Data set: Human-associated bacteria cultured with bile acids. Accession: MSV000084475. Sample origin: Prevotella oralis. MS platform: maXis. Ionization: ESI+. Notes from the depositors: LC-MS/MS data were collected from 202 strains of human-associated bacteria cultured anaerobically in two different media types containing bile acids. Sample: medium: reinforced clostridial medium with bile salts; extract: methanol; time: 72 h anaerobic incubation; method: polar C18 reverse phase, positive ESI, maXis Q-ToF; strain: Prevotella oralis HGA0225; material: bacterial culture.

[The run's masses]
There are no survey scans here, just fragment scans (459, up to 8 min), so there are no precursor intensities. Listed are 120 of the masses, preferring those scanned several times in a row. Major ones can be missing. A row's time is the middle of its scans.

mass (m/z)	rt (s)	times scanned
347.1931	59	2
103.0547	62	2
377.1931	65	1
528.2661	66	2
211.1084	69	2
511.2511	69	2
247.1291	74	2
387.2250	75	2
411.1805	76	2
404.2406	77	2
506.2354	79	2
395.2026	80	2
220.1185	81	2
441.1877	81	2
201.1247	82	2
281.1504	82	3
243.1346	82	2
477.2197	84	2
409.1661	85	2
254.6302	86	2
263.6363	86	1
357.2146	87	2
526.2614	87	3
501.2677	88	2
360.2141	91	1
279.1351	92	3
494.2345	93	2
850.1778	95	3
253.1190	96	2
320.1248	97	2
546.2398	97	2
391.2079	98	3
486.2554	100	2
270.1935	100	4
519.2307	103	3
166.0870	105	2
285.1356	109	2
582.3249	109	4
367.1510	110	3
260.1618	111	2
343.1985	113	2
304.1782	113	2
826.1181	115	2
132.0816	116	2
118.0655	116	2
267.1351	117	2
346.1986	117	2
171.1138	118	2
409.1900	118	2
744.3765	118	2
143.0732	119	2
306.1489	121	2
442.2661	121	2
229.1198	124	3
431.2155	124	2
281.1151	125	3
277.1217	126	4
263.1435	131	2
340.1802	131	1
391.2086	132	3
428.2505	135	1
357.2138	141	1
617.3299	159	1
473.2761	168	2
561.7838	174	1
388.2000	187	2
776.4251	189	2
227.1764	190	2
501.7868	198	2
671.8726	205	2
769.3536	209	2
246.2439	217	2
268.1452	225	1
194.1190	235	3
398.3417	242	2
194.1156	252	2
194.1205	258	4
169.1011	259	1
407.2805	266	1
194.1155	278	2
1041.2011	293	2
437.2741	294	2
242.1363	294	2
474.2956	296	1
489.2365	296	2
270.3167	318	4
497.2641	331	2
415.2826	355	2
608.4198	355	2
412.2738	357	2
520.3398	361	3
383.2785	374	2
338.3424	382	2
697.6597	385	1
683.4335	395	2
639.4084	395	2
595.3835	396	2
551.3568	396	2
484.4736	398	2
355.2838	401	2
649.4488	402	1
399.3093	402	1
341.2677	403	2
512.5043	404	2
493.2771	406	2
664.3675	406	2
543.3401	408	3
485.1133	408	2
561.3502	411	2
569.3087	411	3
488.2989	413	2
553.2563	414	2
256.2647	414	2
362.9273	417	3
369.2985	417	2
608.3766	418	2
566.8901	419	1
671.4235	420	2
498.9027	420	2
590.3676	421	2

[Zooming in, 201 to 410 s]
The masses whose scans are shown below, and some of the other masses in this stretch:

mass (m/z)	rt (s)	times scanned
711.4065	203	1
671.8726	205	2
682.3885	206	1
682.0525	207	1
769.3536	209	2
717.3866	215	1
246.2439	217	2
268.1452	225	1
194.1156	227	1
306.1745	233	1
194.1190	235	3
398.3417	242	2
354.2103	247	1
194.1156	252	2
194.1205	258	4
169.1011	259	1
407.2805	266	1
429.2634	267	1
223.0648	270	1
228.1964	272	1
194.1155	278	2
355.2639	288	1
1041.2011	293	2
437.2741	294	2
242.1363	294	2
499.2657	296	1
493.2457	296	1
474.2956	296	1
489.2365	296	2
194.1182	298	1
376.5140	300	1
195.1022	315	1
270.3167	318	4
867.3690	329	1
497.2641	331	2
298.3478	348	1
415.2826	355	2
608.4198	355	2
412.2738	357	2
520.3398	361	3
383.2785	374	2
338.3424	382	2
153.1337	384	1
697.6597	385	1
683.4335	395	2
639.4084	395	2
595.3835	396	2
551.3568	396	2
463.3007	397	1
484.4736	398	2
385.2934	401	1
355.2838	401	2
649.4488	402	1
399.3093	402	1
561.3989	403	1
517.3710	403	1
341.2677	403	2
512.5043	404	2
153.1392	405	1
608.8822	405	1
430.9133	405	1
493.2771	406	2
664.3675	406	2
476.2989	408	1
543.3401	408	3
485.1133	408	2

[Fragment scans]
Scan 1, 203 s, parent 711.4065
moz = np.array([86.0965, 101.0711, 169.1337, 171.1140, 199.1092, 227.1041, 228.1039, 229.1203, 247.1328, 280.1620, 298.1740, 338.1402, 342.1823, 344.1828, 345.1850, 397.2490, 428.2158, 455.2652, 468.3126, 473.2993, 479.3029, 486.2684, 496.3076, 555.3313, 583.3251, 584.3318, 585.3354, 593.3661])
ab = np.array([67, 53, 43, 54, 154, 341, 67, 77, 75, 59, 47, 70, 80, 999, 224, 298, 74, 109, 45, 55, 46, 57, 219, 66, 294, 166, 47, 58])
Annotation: By mass alone: 101.0711 C4H9N2O+, 86.0965 C5H12N+.

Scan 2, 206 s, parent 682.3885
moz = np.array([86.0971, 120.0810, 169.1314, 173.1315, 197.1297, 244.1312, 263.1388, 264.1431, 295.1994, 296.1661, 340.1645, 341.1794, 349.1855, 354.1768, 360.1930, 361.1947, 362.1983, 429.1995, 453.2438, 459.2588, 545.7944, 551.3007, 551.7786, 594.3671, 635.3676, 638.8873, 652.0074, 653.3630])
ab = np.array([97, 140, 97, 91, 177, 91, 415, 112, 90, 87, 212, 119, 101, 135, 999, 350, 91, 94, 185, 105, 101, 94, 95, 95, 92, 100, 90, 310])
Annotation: By mass alone: 120.0810 C8H10N+, 86.0971 C5H12N+.

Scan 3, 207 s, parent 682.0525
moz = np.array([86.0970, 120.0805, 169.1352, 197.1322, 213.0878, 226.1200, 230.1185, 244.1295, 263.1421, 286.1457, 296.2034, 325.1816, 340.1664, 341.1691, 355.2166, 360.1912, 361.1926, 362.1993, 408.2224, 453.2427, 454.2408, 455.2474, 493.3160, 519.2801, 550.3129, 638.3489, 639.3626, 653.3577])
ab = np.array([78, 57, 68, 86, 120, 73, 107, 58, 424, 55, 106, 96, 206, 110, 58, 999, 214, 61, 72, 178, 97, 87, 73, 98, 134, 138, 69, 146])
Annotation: By mass alone: 120.0805 C8H10N+, 86.0970 C5H12N+.

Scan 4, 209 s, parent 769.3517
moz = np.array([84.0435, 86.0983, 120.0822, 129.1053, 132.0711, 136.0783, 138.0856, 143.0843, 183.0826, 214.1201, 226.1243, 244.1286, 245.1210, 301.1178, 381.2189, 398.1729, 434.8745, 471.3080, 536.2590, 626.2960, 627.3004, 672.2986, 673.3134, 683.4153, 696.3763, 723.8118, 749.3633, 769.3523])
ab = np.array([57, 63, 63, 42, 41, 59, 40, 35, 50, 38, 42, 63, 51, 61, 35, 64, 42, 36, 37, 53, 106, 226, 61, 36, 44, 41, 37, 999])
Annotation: C39H50N6NaO9+; most likely C39H50N6O9 as [M+Na]+. No structure assigned. Another ion of the same compound would help confirm this. (p = 0.80).
Fragment ions: 769.3523 precursor; 244.1286 C10H18N3O4+; 214.1201 C12H17NNaO+; 84.0435 C4H6NO+

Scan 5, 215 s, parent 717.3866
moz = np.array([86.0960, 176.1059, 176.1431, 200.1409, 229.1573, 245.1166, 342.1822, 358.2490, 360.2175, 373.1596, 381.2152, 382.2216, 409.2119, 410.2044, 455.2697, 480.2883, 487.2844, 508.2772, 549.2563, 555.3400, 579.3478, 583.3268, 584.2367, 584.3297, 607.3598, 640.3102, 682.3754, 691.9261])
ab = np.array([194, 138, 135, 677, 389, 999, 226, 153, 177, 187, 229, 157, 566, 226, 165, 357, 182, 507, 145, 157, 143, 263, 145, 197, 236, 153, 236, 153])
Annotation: By mass alone: 86.0960 C5H12N+. Possible markers: 86.0960 (leucine or isoleucine immonium).

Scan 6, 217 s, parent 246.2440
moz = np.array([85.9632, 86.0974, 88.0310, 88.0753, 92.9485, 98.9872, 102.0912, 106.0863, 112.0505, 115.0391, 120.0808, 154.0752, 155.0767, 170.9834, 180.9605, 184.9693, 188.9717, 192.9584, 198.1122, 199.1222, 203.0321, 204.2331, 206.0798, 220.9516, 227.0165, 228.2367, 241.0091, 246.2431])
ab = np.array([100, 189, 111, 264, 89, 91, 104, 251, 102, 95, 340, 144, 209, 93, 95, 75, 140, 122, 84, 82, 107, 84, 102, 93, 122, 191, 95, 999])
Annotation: The ion is C14H32NO2+. A better scan would help confirm this.

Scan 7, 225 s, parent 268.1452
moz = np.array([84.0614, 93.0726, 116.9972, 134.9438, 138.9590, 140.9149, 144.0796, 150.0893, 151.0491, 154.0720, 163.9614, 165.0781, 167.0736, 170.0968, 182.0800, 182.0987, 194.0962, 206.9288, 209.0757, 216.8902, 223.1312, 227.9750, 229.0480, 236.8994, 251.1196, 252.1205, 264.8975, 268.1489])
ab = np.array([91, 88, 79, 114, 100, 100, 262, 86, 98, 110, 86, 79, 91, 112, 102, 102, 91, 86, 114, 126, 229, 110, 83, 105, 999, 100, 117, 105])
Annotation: Ion formula probably C16H18N3O+. A better scan would help confirm this. Much of the strong signal is not assigned to this ion.

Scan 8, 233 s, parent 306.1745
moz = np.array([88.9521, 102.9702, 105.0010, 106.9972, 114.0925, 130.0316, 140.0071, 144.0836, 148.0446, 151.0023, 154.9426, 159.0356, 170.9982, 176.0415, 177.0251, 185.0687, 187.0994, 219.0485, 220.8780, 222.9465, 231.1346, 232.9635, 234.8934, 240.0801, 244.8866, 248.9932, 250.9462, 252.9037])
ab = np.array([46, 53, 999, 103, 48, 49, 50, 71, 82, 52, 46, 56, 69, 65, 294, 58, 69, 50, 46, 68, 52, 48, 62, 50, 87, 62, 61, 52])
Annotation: Ion formula probably C14H28NO4S+. A better scan would help confirm this. (p = 0.78).
Fragment ions: 144.0836 C7H14NS+; 130.0316 C5H8NOS+; 105.0010 C3H5O2S+

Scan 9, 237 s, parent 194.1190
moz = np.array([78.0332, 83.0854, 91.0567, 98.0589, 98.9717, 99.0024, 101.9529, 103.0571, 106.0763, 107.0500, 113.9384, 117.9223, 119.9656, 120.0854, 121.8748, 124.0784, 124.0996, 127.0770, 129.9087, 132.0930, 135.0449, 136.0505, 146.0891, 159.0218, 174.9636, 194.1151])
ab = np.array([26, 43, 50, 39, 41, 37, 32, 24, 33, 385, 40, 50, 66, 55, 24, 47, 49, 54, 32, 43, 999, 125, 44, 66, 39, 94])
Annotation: The ion is C11H16NO2+. A better scan would help confirm this. (p = 0.97).
Fragment ions: 135.0449 C8H7O2+ loss of C3H9N; 107.0500 C7H7O+ loss of C4H9NO; 83.0854 C6H11+

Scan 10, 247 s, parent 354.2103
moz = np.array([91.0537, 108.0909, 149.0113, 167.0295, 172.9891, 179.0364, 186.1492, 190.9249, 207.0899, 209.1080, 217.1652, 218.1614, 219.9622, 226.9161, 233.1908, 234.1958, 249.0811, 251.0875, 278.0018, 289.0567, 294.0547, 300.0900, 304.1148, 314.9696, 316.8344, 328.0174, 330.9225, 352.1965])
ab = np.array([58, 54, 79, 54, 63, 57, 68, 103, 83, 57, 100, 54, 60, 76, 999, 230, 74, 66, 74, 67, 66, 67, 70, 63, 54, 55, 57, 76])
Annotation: Ion formula probably C19H32NO3S+. (p = 0.53).
Fragment ions: 233.1908 C16H25O+; 186.1492 C10H20NO2+; 91.0537 C7H7+

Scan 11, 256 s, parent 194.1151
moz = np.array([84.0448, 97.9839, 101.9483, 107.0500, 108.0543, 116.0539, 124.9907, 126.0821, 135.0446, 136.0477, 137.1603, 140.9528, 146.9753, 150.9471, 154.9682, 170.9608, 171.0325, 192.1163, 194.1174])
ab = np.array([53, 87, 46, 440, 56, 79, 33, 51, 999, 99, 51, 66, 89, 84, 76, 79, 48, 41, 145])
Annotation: By mass alone: 84.0448 C4H6NO+.

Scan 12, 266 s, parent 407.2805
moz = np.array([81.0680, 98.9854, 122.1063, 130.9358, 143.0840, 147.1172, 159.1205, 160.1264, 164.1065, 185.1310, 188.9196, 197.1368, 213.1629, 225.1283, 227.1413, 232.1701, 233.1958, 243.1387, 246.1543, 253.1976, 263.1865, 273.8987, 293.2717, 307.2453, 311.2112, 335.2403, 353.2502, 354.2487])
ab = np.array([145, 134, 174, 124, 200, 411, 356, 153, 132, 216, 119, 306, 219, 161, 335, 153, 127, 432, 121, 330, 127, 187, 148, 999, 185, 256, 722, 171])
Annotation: The ion is C24H39O5+. Much of the strong signal is not assigned to this ion.

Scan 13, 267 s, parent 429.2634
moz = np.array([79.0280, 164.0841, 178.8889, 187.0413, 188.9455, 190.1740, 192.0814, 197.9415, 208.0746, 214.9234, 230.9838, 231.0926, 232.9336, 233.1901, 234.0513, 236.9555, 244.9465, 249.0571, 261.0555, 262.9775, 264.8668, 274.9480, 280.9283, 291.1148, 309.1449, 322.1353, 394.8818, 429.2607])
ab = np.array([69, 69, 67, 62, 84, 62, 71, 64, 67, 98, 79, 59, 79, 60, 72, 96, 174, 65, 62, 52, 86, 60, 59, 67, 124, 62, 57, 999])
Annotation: Ion formula probably C24H38NaO5+. A better scan would help confirm this.

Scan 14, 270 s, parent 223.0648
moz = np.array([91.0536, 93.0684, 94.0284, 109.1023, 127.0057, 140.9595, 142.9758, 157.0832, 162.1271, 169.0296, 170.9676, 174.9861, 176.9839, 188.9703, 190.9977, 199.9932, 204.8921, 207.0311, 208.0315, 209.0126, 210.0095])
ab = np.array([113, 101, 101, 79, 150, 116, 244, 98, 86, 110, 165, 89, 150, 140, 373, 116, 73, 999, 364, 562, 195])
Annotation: Ion formula probably C9H19S3+. A better scan would help confirm this. Much of the strong signal is not assigned to this ion.

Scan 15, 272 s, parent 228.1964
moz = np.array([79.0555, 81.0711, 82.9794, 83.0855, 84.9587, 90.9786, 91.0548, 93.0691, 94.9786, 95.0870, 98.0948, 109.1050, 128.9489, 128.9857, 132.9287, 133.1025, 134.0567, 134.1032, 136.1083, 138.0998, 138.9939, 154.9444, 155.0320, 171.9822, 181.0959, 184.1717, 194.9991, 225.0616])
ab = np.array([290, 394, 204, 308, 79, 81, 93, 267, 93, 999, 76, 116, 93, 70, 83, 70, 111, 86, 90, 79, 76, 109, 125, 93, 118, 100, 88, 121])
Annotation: Ion formula probably C13H26NO2+.

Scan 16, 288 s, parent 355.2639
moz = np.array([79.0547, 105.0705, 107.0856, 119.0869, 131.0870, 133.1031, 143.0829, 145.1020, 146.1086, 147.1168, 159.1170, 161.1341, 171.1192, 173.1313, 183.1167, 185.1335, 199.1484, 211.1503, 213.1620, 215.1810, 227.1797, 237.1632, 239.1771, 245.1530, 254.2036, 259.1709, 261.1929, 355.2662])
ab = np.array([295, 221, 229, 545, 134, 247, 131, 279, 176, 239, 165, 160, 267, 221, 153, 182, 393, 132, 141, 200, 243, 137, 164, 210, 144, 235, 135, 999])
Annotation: By mass alone: 159.1170 C12H15+, 147.1168 C11H15+, 145.1020 C11H13+, 107.0856 C8H11+, 105.0705 C8H9+, 79.0547 C6H7+.

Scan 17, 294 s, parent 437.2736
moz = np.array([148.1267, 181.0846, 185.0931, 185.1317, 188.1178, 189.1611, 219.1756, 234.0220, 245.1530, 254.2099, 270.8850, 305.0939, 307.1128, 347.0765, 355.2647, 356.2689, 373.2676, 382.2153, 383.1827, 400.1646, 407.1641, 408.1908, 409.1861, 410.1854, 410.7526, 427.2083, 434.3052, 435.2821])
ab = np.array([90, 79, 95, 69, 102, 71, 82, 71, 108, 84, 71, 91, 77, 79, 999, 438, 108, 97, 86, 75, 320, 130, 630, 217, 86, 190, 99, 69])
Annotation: Ion formula probably C25H41O4S+. A better scan would help confirm this.

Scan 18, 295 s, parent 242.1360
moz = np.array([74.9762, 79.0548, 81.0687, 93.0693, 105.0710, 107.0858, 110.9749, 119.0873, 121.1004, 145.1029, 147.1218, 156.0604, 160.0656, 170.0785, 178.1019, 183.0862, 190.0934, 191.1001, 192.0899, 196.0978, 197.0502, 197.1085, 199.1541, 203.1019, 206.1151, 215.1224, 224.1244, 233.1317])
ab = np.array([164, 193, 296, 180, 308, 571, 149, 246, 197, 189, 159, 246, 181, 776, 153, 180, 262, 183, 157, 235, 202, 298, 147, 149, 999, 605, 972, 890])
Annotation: Precursor loses H2O to 224.1244, 2 H2O to 206.1151. By mass alone: 121.1004 C9H13+.

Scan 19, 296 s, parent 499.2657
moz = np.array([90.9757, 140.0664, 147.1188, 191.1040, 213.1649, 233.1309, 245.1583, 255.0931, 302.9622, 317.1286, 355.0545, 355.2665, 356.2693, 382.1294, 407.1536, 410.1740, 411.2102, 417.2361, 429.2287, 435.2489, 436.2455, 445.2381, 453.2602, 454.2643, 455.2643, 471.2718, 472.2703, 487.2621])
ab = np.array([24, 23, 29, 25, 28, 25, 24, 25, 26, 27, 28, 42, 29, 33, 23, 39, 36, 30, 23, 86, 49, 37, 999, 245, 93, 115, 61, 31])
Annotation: Ion formula probably C27H40NaO7+. A better scan would help confirm this. (p = 0.78).
Fragment ions: 471.2718 C26H40NaO6+ loss of CO; 453.2602 C26H38NaO5+ loss of CH2O2; 435.2489 C26H36NaO4+ loss of CH2O2 + H2O

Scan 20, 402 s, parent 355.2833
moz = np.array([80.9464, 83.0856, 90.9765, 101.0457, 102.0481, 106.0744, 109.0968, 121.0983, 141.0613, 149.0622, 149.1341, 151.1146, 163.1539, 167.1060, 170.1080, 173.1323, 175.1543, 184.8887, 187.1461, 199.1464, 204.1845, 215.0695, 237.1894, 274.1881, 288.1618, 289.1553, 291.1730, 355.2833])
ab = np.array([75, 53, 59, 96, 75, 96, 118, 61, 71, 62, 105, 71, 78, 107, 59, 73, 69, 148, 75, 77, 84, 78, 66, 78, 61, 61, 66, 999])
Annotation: Ion formula probably C21H39O4+. A better scan would help confirm this.

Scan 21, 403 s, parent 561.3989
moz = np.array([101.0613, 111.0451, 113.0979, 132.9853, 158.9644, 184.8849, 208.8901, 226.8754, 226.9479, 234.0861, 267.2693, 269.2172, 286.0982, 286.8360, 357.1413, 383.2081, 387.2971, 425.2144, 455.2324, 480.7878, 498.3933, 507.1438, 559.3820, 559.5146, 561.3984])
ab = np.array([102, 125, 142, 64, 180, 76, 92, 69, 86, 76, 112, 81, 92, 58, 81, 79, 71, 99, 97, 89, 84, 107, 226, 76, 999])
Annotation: Ion formula probably C28H58NaO9+. A better scan would help confirm this.

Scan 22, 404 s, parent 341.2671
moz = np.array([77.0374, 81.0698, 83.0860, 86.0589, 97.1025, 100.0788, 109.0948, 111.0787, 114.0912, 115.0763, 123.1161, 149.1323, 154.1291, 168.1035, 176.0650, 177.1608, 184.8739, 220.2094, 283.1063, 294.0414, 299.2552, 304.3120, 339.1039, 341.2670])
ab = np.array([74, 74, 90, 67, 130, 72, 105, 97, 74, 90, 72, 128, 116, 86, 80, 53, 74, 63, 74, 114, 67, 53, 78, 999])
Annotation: Ion formula probably C20H37O4+. A better scan would help confirm this.

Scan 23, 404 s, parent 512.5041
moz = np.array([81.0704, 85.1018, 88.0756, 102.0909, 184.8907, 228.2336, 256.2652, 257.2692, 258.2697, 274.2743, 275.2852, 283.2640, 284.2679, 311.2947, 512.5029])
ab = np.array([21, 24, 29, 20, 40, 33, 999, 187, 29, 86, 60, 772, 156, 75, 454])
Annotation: The ion is C32H66NO3+. A better scan would help confirm this.

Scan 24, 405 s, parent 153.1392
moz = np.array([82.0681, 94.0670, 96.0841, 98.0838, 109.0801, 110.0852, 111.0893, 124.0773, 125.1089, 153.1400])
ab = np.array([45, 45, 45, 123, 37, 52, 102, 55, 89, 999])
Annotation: The ion is C9H17N2+. A better scan would help confirm this.

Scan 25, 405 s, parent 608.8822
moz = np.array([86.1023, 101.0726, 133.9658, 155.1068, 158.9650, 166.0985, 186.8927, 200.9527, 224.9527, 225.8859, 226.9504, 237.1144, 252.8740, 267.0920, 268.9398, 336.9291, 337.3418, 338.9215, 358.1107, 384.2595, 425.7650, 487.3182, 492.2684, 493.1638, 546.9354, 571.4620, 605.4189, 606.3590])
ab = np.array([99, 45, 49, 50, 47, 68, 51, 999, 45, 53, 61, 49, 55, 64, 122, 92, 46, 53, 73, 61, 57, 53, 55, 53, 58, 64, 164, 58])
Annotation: Likely inorganic or metal-containing ion. A better scan would help confirm this. (p = 0.78)

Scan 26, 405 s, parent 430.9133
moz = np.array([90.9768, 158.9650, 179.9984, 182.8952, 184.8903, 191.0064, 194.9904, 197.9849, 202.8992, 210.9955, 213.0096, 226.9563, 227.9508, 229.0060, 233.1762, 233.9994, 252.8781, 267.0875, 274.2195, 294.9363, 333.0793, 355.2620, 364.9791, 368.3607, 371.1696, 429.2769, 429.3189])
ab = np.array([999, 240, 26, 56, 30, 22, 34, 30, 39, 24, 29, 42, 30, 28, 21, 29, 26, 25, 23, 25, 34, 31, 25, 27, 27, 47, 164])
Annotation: Likely salt cluster ion. (p = 0.80)

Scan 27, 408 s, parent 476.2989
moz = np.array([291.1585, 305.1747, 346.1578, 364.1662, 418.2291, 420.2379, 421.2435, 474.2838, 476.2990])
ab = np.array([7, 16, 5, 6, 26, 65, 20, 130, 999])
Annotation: Ion formula probably C25H43NNaO6+. A better scan would help confirm this.

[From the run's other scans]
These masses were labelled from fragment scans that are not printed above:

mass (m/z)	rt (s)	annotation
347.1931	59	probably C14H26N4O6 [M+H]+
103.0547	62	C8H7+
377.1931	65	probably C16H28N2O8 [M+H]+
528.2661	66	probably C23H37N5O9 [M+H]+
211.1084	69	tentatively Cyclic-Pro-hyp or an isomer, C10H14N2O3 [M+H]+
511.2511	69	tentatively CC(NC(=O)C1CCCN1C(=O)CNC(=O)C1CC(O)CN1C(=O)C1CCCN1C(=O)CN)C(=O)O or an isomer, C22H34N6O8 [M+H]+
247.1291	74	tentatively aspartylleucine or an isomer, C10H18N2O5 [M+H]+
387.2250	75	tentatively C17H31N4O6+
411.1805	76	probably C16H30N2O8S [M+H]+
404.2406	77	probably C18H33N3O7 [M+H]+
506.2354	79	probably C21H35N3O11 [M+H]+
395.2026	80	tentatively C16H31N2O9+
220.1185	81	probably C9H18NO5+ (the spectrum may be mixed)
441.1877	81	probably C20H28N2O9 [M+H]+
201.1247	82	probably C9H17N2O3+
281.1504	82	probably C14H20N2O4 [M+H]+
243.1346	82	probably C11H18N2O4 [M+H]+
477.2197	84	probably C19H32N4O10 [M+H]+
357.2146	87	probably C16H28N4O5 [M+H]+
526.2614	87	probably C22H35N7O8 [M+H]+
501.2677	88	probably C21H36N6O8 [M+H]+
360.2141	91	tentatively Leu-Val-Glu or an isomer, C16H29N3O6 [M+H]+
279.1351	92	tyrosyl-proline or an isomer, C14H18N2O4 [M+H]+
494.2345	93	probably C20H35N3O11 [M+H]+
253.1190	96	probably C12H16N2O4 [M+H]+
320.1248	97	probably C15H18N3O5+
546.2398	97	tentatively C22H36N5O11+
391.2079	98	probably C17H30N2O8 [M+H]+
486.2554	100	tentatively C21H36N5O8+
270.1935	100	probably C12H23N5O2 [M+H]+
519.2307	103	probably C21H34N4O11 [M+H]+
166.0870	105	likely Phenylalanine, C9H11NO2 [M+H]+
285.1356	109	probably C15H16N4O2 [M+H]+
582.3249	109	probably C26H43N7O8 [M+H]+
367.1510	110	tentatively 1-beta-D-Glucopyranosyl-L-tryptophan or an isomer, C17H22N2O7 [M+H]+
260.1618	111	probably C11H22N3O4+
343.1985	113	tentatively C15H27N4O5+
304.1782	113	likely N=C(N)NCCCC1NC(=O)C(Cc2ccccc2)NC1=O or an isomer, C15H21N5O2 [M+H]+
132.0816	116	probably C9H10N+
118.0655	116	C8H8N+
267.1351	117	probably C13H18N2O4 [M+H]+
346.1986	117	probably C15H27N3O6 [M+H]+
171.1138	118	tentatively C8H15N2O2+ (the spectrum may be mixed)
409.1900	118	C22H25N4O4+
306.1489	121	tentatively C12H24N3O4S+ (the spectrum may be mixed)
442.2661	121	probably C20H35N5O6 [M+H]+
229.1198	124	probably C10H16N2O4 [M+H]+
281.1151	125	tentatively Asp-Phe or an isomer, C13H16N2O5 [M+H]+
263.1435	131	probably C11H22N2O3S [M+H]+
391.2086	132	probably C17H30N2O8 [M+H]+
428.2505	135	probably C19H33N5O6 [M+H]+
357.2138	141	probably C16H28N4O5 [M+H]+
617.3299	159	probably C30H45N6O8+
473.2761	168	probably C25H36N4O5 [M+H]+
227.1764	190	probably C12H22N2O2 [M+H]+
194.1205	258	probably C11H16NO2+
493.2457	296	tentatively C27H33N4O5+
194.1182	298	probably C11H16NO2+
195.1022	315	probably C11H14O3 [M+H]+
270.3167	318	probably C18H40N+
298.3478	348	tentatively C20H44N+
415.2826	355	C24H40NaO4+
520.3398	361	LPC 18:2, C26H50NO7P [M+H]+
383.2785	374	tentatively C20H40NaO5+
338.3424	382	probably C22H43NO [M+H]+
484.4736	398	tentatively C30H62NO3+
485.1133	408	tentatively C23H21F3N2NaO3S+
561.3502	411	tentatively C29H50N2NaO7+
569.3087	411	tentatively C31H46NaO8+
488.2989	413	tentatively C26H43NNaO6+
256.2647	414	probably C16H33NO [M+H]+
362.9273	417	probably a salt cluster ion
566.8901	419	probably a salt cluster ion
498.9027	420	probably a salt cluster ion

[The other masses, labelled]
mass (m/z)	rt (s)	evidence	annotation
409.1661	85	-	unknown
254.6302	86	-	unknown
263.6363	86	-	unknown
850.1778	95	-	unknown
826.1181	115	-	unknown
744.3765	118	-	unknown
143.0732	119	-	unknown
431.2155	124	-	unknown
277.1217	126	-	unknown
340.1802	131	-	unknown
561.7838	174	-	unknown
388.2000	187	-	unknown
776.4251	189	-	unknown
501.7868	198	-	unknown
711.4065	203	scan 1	unknown
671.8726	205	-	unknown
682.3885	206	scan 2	unknown
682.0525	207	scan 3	unknown
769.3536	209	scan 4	probably C39H50N6O9 [M+Na]+
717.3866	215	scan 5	unknown
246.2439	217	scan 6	probably C14H32NO2+
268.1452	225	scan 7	tentatively C16H18N3O+ (the spectrum may be mixed)
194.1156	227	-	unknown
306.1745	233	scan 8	tentatively C14H28NO4S+
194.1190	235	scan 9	probably C11H16NO2+
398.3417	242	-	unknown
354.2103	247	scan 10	tentatively C19H32NO3S+
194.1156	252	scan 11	unknown
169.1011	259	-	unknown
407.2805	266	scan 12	probably C24H39O5+ (the spectrum may be mixed)
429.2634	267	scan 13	tentatively C24H38NaO5+
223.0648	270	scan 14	tentatively C9H19S3+ (the spectrum may be mixed)
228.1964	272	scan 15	tentatively C13H26NO2+
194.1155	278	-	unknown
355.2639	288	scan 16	unknown
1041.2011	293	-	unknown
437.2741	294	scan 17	tentatively C25H41O4S+
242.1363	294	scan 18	unknown
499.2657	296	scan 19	tentatively C27H40NaO7+
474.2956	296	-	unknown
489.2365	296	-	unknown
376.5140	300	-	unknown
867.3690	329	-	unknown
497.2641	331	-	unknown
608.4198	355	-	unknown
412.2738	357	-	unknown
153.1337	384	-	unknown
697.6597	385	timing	probably [2M+Na]+ of the molecule that gives 338.3424 (C22H43NO)
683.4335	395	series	likely a PEG-type polymer or detergent, in a series with steps of C2H4O
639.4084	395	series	likely a PEG-type polymer or detergent, in a series with steps of C2H4O
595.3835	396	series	likely a PEG-type polymer or detergent, in a series with steps of C2H4O
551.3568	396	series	likely a PEG-type polymer or detergent, in a series with steps of C2H4O
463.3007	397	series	likely a PEG-type polymer or detergent, in a series with steps of C2H4O
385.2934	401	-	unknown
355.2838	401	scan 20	tentatively C21H39O4+
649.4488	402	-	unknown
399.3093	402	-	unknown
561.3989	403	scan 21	tentatively C28H58NaO9+
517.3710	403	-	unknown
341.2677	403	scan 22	tentatively C20H37O4+
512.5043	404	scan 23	probably C32H66NO3+
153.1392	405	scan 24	probably C9H17N2+
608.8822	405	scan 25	probably an inorganic or metal-containing ion
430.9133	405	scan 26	probably a salt cluster ion
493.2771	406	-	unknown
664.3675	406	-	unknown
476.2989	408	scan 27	tentatively C25H43NNaO6+
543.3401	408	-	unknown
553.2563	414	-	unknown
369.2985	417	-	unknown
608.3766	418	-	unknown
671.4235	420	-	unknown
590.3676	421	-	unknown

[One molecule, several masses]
- At 382 s, 2 masses probably come from one molecule, C22H43NO: 338.3424 [M+H]+ and 697.6597 [2M+Na]+.